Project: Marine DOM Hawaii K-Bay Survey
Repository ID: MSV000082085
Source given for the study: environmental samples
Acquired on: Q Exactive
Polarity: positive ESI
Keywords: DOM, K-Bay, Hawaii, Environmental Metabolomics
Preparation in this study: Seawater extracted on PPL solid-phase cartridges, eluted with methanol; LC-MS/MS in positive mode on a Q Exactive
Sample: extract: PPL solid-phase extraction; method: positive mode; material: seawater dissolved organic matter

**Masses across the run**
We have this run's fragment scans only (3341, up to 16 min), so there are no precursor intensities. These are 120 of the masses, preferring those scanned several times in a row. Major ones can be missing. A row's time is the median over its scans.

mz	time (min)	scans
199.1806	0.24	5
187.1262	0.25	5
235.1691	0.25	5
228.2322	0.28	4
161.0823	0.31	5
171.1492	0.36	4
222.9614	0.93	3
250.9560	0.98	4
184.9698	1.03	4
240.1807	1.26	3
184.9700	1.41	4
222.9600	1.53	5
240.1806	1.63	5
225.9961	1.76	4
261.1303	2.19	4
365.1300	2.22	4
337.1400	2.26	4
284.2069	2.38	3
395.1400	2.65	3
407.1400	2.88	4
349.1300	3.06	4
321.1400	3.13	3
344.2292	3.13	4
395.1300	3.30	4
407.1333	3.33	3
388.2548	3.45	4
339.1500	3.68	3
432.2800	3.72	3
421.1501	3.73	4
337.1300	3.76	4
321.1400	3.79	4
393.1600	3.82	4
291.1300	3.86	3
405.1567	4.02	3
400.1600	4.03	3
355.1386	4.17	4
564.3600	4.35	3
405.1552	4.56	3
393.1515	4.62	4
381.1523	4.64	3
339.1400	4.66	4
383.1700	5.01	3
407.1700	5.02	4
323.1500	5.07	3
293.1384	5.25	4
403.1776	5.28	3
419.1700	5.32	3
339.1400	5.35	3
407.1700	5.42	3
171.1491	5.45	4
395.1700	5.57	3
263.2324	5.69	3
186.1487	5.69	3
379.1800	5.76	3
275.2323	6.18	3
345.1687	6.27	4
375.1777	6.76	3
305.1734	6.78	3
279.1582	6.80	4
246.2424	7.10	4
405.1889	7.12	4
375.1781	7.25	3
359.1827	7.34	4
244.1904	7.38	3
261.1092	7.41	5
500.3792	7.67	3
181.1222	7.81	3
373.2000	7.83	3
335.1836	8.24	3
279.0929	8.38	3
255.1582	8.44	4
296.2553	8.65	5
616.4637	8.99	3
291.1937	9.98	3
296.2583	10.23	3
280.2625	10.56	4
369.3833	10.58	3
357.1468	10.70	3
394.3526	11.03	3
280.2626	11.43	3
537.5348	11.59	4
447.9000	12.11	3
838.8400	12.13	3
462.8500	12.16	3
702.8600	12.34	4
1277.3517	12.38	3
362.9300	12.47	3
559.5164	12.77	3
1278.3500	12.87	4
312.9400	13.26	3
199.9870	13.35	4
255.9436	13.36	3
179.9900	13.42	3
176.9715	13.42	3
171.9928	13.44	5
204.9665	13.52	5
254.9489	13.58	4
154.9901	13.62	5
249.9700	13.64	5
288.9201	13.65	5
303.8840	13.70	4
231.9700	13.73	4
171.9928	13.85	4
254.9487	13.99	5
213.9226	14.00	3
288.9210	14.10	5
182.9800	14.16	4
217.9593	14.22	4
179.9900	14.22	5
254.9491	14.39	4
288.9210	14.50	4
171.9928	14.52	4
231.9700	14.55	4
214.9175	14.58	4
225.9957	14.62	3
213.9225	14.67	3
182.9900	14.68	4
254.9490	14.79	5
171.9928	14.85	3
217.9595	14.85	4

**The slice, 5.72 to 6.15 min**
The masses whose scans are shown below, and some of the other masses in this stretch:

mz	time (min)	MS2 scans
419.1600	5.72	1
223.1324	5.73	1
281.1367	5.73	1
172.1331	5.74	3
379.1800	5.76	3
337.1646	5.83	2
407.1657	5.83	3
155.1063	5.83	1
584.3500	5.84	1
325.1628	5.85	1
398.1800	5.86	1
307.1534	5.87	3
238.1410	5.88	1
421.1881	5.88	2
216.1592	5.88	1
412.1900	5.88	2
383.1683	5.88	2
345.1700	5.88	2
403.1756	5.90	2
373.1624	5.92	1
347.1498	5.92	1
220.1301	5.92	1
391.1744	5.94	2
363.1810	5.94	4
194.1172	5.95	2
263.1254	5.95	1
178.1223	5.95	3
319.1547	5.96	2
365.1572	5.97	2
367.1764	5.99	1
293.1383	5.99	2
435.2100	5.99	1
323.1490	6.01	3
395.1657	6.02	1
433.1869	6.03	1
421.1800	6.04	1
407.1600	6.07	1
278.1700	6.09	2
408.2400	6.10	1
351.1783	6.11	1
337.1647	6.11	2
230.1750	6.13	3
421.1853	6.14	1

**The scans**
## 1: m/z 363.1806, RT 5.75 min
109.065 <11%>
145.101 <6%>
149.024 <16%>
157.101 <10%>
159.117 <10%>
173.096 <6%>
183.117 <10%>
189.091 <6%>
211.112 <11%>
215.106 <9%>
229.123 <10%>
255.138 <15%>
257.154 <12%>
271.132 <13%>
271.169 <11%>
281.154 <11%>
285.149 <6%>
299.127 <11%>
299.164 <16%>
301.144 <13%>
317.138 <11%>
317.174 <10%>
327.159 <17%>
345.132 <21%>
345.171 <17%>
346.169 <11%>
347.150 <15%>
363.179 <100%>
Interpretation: Likely formula C20H26O6 ([M+H]+, ion C20H27O6+).
Peaks:
- m/z 109.065 C7H9O+
- m/z 145.101 C11H13+
- m/z 149.024 C8H5O3+
- m/z 157.101 C12H13+
- m/z 159.117 C12H15+
- m/z 173.096 C12H13O+
- m/z 183.117 C14H15+
- m/z 189.091 C12H13O2+
- m/z 211.112 C15H15O+
- m/z 215.106 C14H15O2+
- m/z 229.123 C15H17O2+
- m/z 255.138 C17H19O2+
- m/z 257.154 C17H21O2+
- m/z 271.132 C17H19O3+ (C3H8O3 lost)
- m/z 271.169 C18H23O2+ (C2H4O4 lost)
- m/z 281.154 C19H21O2+
- m/z 285.149 C18H21O3+ (C2H6O3 lost)
- m/z 299.127 C18H19O4+
- m/z 299.164 C19H23O3+ (CH2O2 + H2O lost)
- m/z 301.144 C18H21O4+ (C2H6O2 lost)
- m/z 317.138 C18H21O5+ (C2H6O lost)
- m/z 317.174 C19H25O4+ (CH2O2 lost)
- m/z 327.159 C20H23O4+ (2 H2O lost)
- m/z 345.171 C20H25O5+ (H2O lost)
- m/z 347.150 C19H23O6+ (CH4 lost)
- m/z 363.179 C20H27O6+ (precursor)

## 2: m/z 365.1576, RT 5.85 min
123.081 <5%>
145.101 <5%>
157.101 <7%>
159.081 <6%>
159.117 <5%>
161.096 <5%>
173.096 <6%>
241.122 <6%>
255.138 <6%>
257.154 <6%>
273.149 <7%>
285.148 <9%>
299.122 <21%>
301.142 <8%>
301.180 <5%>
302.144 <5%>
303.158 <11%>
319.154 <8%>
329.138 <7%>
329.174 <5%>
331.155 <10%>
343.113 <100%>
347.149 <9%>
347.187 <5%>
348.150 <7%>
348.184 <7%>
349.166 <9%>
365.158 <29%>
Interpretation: Likely formula C19H24O7 ([M+H]+, ion C19H25O7+). Some main peaks are unassigned, so the spectrum may be mixed.

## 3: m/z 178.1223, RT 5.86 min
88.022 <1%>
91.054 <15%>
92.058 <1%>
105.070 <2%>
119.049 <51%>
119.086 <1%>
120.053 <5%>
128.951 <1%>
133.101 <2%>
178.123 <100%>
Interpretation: Ion formula C11H16NO+; adduct and structure open.
Peaks:
- m/z 91.054 C7H7+ (C4H9NO lost)
- m/z 119.049 C8H7O+ (C3H9N lost)
- m/z 178.123 C11H16NO+ (precursor)

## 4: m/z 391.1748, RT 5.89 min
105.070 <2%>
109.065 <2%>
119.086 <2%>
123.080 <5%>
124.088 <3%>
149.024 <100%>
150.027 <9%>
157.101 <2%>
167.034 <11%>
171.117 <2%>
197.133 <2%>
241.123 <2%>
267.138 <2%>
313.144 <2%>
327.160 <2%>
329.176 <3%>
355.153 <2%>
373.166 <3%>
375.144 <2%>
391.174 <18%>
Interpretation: Ion formula C21H27O7+; adduct and structure open.
Peaks:
- m/z 123.080 C8H11O+
- m/z 149.024 C8H5O3+
- m/z 167.034 C8H7O4+
- m/z 391.174 C21H27O7+ (precursor)

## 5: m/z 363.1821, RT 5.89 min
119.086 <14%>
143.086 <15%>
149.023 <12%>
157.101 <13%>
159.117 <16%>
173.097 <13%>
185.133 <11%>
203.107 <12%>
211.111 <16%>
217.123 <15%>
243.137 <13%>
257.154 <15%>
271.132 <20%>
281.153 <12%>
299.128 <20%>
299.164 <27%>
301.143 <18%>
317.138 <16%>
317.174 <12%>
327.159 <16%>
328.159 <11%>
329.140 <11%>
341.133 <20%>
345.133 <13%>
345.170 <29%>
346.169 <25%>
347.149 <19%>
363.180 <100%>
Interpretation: Best ion formula, uncertain: C20H27O6+.
Peaks:
- m/z 119.086 C9H11+
- m/z 143.086 C11H11+
- m/z 149.023 C8H5O3+
- m/z 157.101 C12H13+
- m/z 159.117 C12H15+
- m/z 173.097 C12H13O+
- m/z 185.133 C14H17+
- m/z 203.107 C13H15O2+
- m/z 211.111 C15H15O+
- m/z 217.123 C14H17O2+
- m/z 243.137 C16H19O2+
- m/z 257.154 C17H21O2+
- m/z 271.132 C17H19O3+ (C3H8O3 lost)
- m/z 281.153 C19H21O2+
- m/z 299.128 C18H19O4+
- m/z 299.164 C19H23O3+ (CH2O2 + H2O lost)
- m/z 301.143 C18H21O4+ (C2H6O2 lost)
- m/z 317.138 C18H21O5+ (C2H6O lost)
- m/z 317.174 C19H25O4+ (CH2O2 lost)
- m/z 327.159 C20H23O4+ (2 H2O lost)
- m/z 329.140 C19H21O5+
- m/z 345.170 C20H25O5+ (H2O lost)
- m/z 347.149 C19H23O6+ (CH4 lost)
- m/z 363.180 C20H27O6+ (precursor)

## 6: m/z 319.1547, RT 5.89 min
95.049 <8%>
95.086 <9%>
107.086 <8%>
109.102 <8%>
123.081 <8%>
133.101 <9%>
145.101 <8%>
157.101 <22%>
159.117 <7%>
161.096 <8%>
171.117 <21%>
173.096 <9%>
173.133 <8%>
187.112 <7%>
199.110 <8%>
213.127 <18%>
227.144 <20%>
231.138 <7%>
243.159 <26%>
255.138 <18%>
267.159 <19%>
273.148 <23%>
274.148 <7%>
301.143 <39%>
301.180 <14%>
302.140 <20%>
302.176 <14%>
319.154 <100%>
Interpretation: Likely formula C18H22O5 ([M+H]+, ion C18H23O5+).
Peaks:
- m/z 95.049 C6H7O+
- m/z 95.086 C7H11+
- m/z 107.086 C8H11+
- m/z 109.102 C8H13+
- m/z 123.081 C8H11O+
- m/z 133.101 C10H13+
- m/z 145.101 C11H13+
- m/z 157.101 C12H13+
- m/z 159.117 C12H15+
- m/z 161.096 C11H13O+
- m/z 171.117 C13H15+
- m/z 173.096 C12H13O+
- m/z 173.133 C13H17+
- m/z 187.112 C13H15O+
- m/z 213.127 C15H17O+
- m/z 227.144 C16H19O+ (C2H4O4 lost)
- m/z 231.138 C15H19O2+ (C3H4O3 lost)
- m/z 255.138 C17H19O2+ (CH2O2 + H2O lost)
- m/z 273.148 C17H21O3+ (CH2O2 lost)
- m/z 301.143 C18H21O4+ (H2O lost)
- m/z 319.154 C18H23O5+ (precursor)

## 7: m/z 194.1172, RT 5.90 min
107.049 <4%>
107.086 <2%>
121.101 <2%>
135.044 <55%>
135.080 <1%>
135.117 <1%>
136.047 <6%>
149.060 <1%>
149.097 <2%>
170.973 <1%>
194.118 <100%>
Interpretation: Ion formula C11H16NO2+; adduct and structure open.
Peaks:
- m/z 107.049 C7H7O+ (C4H9NO lost)
- m/z 135.044 C8H7O2+ (C3H9N lost)
- m/z 194.118 C11H16NO2+ (precursor)

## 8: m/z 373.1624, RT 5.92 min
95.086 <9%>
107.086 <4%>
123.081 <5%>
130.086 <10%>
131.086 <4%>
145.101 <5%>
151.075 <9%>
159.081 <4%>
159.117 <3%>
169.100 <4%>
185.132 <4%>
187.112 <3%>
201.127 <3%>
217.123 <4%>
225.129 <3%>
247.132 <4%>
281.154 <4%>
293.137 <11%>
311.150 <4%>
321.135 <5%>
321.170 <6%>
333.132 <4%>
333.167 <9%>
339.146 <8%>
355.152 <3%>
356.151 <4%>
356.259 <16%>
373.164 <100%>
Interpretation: Best ion formula, uncertain: C19H26NaO6+.
Peaks:
- m/z 95.086 C7H11+
- m/z 107.086 C8H11+
- m/z 123.081 C8H11O+
- m/z 131.086 C10H11+
- m/z 145.101 C11H13+
- m/z 151.075 C9H11O2+
- m/z 159.081 C11H11O+
- m/z 159.117 C12H15+
- m/z 185.132 C14H17+
- m/z 187.112 C13H15O+
- m/z 201.127 C14H17O+
- m/z 217.123 C14H17O2+
- m/z 225.129 C16H17O+
- m/z 281.154 C19H21O2+
- m/z 311.150 C16H23O6+ (C3H3Na lost)
- m/z 321.135 C17H21O6+ (C2H5Na lost)
- m/z 355.152 C19H24NaO5+ (H2O lost)
- m/z 373.164 C19H26NaO6+ (precursor)

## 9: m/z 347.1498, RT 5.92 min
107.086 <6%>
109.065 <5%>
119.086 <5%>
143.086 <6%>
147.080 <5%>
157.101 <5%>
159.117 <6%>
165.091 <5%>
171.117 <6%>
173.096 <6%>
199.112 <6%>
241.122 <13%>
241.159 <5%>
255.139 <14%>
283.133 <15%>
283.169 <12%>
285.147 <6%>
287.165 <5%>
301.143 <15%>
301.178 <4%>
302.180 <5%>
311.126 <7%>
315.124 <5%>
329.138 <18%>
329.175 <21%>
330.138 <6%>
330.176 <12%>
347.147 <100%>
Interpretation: Likely formula C19H22O6 ([M+H]+, ion C19H23O6+).
Peaks:
- m/z 107.086 C8H11+
- m/z 109.065 C7H9O+
- m/z 119.086 C9H11+
- m/z 143.086 C11H11+
- m/z 147.080 C10H11O+
- m/z 157.101 C12H13+
- m/z 159.117 C12H15+
- m/z 165.091 C10H13O2+
- m/z 171.117 C13H15+
- m/z 173.096 C12H13O+
- m/z 199.112 C14H15O+
- m/z 241.122 C16H17O2+
- m/z 241.159 C17H21O+
- m/z 255.139 C17H19O2+ (C2H4O4 lost)
- m/z 283.133 C18H19O3+ (CH2O2 + H2O lost)
- m/z 285.147 C18H21O3+ (CH2O3 lost)
- m/z 301.143 C18H21O4+ (CH2O2 lost)
- m/z 311.126 C19H19O4+ (2 H2O lost)
- m/z 315.124 C18H19O5+ (CH4O lost)
- m/z 329.138 C19H21O5+ (H2O lost)
- m/z 347.147 C19H23O6+ (precursor)

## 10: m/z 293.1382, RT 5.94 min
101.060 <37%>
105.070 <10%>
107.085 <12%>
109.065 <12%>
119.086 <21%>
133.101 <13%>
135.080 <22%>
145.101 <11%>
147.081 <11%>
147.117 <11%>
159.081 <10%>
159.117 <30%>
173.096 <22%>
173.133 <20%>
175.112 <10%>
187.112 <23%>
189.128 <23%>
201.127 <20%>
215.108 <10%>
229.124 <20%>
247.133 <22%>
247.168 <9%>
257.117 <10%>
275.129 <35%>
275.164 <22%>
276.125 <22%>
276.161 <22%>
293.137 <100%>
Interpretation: Ion formula C16H21O5+; adduct and structure open.
Peaks:
- m/z 101.060 C5H9O2+
- m/z 105.070 C8H9+
- m/z 107.085 C8H11+
- m/z 109.065 C7H9O+
- m/z 119.086 C9H11+
- m/z 133.101 C10H13+
- m/z 135.080 C9H11O+
- m/z 145.101 C11H13+
- m/z 147.081 C10H11O+
- m/z 147.117 C11H15+
- m/z 159.081 C11H11O+
- m/z 159.117 C12H15+
- m/z 173.096 C12H13O+
- m/z 173.133 C13H17+
- m/z 175.112 C12H15O+
- m/z 187.112 C13H15O+
- m/z 189.128 C13H17O+
- m/z 201.127 C14H17O+ (C2H4O4 lost)
- m/z 215.108 C14H15O2+ (C2H6O3 lost)
- m/z 229.124 C15H17O2+ (CH2O2 + H2O lost)
- m/z 247.133 C15H19O3+ (CH2O2 lost)
- m/z 257.117 C16H17O3+ (2 H2O lost)
- m/z 275.129 C16H19O4+ (H2O lost)
- m/z 293.137 C16H21O5+ (precursor)

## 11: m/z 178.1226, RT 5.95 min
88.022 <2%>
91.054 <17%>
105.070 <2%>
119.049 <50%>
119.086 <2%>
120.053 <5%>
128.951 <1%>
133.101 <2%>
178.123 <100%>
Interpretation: Ion formula C11H16NO+; adduct and structure open.
Peaks:
- m/z 91.054 C7H7+ (C4H9NO lost)
- m/z 105.070 C8H9+ (C3H7NO lost)
- m/z 119.049 C8H7O+ (C3H9N lost)
- m/z 178.123 C11H16NO+ (precursor)

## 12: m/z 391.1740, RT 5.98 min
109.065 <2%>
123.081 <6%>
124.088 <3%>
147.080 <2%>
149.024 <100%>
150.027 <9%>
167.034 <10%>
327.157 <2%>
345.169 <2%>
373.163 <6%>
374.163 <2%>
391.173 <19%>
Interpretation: Likely formula C21H26O7 ([M+H]+, ion C21H27O7+).
Peaks:
- m/z 123.081 C8H11O+
- m/z 149.024 C8H5O3+
- m/z 167.034 C8H7O4+
- m/z 373.163 C21H25O6+ (H2O lost)
- m/z 391.173 C21H27O7+ (precursor)

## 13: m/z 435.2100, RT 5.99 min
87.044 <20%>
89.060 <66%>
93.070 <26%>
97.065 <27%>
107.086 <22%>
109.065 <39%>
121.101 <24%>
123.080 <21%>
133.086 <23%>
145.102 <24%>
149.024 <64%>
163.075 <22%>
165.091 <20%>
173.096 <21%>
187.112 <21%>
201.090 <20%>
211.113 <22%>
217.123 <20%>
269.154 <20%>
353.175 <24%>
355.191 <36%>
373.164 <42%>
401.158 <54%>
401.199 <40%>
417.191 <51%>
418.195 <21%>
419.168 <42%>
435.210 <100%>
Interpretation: Low-mass fragments fit 145.102 C11H13+, 121.101 C9H13+, 109.065 C7H9O+, 107.086 C8H11+, 93.070 C7H9+, 89.060 C4H9O2+, 87.044 C4H7O2+. Possible markers: 89.060 (polyethylene glycol unit).

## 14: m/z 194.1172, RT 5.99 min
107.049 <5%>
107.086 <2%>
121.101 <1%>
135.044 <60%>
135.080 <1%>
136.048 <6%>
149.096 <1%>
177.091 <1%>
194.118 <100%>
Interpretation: Ion formula C11H16NO2+; adduct and structure open.
Peaks:
- m/z 107.049 C7H7O+ (C4H9NO lost)
- m/z 135.044 C8H7O2+ (C3H9N lost)
- m/z 194.118 C11H16NO2+ (precursor)

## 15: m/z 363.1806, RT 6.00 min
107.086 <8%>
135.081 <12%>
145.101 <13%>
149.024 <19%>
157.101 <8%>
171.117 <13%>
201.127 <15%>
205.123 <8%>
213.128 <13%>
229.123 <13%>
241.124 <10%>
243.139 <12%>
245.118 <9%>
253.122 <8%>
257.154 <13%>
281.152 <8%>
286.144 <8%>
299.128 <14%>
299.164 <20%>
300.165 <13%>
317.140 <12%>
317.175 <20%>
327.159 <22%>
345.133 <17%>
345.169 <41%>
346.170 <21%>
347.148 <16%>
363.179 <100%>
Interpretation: Likely formula C20H26O6 ([M+H]+, ion C20H27O6+).
Peaks:
- m/z 107.086 C8H11+
- m/z 135.081 C9H11O+
- m/z 145.101 C11H13+
- m/z 149.024 C8H5O3+
- m/z 157.101 C12H13+
- m/z 171.117 C13H15+
- m/z 201.127 C14H17O+
- m/z 205.123 C13H17O2+
- m/z 213.128 C15H17O+
- m/z 229.123 C15H17O2+
- m/z 243.139 C16H19O2+
- m/z 245.118 C15H17O3+
- m/z 253.122 C17H17O2+
- m/z 257.154 C17H21O2+
- m/z 281.152 C19H21O2+
- m/z 299.128 C18H19O4+
- m/z 299.164 C19H23O3+ (CH2O2 + H2O lost)
- m/z 317.140 C18H21O5+ (C2H6O lost)
- m/z 317.175 C19H25O4+ (CH2O2 lost)
- m/z 327.159 C20H23O4+ (2 H2O lost)
- m/z 345.169 C20H25O5+ (H2O lost)
- m/z 347.148 C19H23O6+ (CH4 lost)
- m/z 363.179 C20H27O6+ (precursor)

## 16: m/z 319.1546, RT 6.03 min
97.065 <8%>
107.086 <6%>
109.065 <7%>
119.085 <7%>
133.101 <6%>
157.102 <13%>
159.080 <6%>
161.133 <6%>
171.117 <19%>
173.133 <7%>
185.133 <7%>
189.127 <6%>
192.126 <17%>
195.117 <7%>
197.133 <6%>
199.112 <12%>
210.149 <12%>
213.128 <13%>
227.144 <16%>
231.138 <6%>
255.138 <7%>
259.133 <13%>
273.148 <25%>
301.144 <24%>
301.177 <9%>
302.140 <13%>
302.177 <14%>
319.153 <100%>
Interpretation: Likely formula C18H22O5 ([M+H]+, ion C18H23O5+).
Peaks:
- m/z 97.065 C6H9O+
- m/z 107.086 C8H11+
- m/z 109.065 C7H9O+
- m/z 119.085 C9H11+
- m/z 133.101 C10H13+
- m/z 157.102 C12H13+
- m/z 159.080 C11H11O+
- m/z 161.133 C12H17+
- m/z 171.117 C13H15+
- m/z 173.133 C13H17+
- m/z 185.133 C14H17+
- m/z 189.127 C13H17O+
- m/z 195.117 C15H15+
- m/z 197.133 C15H17+
- m/z 199.112 C14H15O+
- m/z 213.128 C15H17O+
- m/z 227.144 C16H19O+ (C2H4O4 lost)
- m/z 231.138 C15H19O2+ (C3H4O3 lost)
- m/z 255.138 C17H19O2+ (CH2O2 + H2O lost)
- m/z 259.133 C16H19O3+ (C2H4O2 lost)
- m/z 273.148 C17H21O3+ (CH2O2 lost)
- m/z 301.144 C18H21O4+ (H2O lost)
- m/z 319.153 C18H23O5+ (precursor)

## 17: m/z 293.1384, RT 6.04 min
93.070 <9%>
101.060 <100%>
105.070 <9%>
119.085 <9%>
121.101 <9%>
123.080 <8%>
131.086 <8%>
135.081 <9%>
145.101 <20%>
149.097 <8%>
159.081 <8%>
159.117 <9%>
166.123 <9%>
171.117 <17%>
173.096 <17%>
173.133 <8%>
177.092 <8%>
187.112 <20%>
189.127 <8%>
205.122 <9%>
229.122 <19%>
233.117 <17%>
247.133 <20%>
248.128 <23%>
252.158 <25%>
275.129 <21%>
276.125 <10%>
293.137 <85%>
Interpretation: Ion formula C16H21O5+; adduct and structure open.
Peaks:
- m/z 93.070 C7H9+
- m/z 101.060 C5H9O2+
- m/z 105.070 C8H9+
- m/z 119.085 C9H11+
- m/z 121.101 C9H13+
- m/z 123.080 C8H11O+
- m/z 131.086 C10H11+
- m/z 135.081 C9H11O+
- m/z 145.101 C11H13+
- m/z 149.097 C10H13O+
- m/z 159.081 C11H11O+
- m/z 159.117 C12H15+
- m/z 171.117 C13H15+
- m/z 173.096 C12H13O+
- m/z 173.133 C13H17+
- m/z 177.092 C11H13O2+
- m/z 187.112 C13H15O+
- m/z 189.127 C13H17O+
- m/z 205.122 C13H17O2+ (C3H4O3 lost)
- m/z 229.122 C15H17O2+ (CH2O2 + H2O lost)
- m/z 233.117 C14H17O3+ (C2H4O2 lost)
- m/z 247.133 C15H19O3+ (CH2O2 lost)
- m/z 275.129 C16H19O4+ (H2O lost)
- m/z 293.137 C16H21O5+ (precursor)

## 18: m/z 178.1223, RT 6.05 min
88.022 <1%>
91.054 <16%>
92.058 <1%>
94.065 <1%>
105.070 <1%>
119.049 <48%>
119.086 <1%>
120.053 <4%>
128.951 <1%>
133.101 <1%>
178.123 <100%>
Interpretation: Ion formula C11H16NO+; adduct and structure open.
Peaks:
- m/z 91.054 C7H7+ (C4H9NO lost)
- m/z 119.049 C8H7O+ (C3H9N lost)
- m/z 178.123 C11H16NO+ (precursor)

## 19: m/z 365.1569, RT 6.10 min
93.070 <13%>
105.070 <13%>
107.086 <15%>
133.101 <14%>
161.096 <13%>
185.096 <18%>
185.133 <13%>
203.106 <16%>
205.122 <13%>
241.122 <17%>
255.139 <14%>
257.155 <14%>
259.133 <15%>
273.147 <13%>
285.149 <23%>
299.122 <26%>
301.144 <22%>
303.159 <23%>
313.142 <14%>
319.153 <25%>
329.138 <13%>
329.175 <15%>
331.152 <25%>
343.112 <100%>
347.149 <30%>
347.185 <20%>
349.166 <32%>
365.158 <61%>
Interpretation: Mass differences fit 2 H2O to 329.138, CH2O2 to 319.153, C6H10O5 to 203.106. Low-mass fragments fit 133.101 C10H13+, 107.086 C8H11+, 105.070 C8H9+, 93.070 C7H9+.

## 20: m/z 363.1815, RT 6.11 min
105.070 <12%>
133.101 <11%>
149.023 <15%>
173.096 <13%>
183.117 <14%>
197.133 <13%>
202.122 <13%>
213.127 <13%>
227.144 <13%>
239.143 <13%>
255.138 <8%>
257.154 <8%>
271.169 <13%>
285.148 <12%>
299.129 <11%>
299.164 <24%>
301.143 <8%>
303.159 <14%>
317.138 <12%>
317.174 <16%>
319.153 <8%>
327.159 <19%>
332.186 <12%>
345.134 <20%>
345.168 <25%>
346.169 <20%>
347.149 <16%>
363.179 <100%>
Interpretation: Likely formula C20H26O6 ([M+H]+, ion C20H27O6+).
Peaks:
- m/z 105.070 C8H9+
- m/z 133.101 C10H13+
- m/z 149.023 C8H5O3+
- m/z 173.096 C12H13O+
- m/z 183.117 C14H15+
- m/z 197.133 C15H17+
- m/z 213.127 C15H17O+
- m/z 227.144 C16H19O+
- m/z 239.143 C17H19O+
- m/z 255.138 C17H19O2+
- m/z 257.154 C17H21O2+
- m/z 271.169 C18H23O2+ (C2H4O4 lost)
- m/z 285.148 C18H21O3+ (C2H6O3 lost)
- m/z 299.129 C18H19O4+
- m/z 299.164 C19H23O3+ (CH2O2 + H2O lost)
- m/z 301.143 C18H21O4+ (C2H6O2 lost)
- m/z 303.159 C18H23O4+ (C2H4O2 lost)
- m/z 317.138 C18H21O5+ (C2H6O lost)
- m/z 317.174 C19H25O4+ (CH2O2 lost)
- m/z 319.153 C18H23O5+ (C2H4O lost)
- m/z 327.159 C20H23O4+ (2 H2O lost)
- m/z 345.168 C20H25O5+ (H2O lost)
- m/z 347.149 C19H23O6+ (CH4 lost)
- m/z 363.179 C20H27O6+ (precursor)

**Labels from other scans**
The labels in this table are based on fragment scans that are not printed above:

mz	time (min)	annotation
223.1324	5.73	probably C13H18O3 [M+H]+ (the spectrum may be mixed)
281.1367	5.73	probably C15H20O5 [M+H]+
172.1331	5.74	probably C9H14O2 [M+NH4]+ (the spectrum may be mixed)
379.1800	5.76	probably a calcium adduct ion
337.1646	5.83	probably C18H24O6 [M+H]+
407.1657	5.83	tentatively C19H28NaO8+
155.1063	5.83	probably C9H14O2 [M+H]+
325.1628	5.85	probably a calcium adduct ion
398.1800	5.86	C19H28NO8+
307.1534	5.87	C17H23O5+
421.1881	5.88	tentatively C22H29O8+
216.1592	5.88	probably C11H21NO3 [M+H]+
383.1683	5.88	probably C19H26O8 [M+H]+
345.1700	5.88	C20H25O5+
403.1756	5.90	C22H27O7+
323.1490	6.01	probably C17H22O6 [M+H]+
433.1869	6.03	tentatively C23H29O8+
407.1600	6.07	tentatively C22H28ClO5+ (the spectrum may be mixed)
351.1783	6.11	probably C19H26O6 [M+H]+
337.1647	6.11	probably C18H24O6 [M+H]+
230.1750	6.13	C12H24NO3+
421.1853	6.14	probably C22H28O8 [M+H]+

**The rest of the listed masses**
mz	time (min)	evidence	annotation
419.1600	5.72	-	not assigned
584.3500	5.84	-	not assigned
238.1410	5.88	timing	probably [M+Na]+ of the molecule that gives 216.1592 (C11H21NO3)
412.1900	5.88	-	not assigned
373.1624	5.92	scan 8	tentatively C19H26NaO6+
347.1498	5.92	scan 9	probably C19H22O6 [M+H]+
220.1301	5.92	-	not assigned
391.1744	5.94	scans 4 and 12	probably C21H26O7 [M+H]+
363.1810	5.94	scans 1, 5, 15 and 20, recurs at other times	probably C20H26O6 [M+H]+ (perhaps background, or a peak's tail)
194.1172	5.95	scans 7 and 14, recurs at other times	C11H16NO2+ (perhaps background, or a peak's tail)
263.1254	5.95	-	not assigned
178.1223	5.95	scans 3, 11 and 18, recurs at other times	C11H16NO+ (perhaps background, or a peak's tail)
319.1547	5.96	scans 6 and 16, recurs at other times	probably C18H22O5 [M+H]+ (perhaps background, or a peak's tail)
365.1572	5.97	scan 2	probably C19H24O7 [M+H]+ (the spectrum may be mixed)
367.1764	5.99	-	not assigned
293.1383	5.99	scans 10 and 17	C16H21O5+
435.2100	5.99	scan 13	not assigned
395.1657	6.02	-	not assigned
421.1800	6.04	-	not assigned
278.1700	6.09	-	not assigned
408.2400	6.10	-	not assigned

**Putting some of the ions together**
- At 5.88 min, 2 masses probably come from one molecule, C11H21NO3: 216.1592 [M+H]+ and 238.1410 [M+Na]+.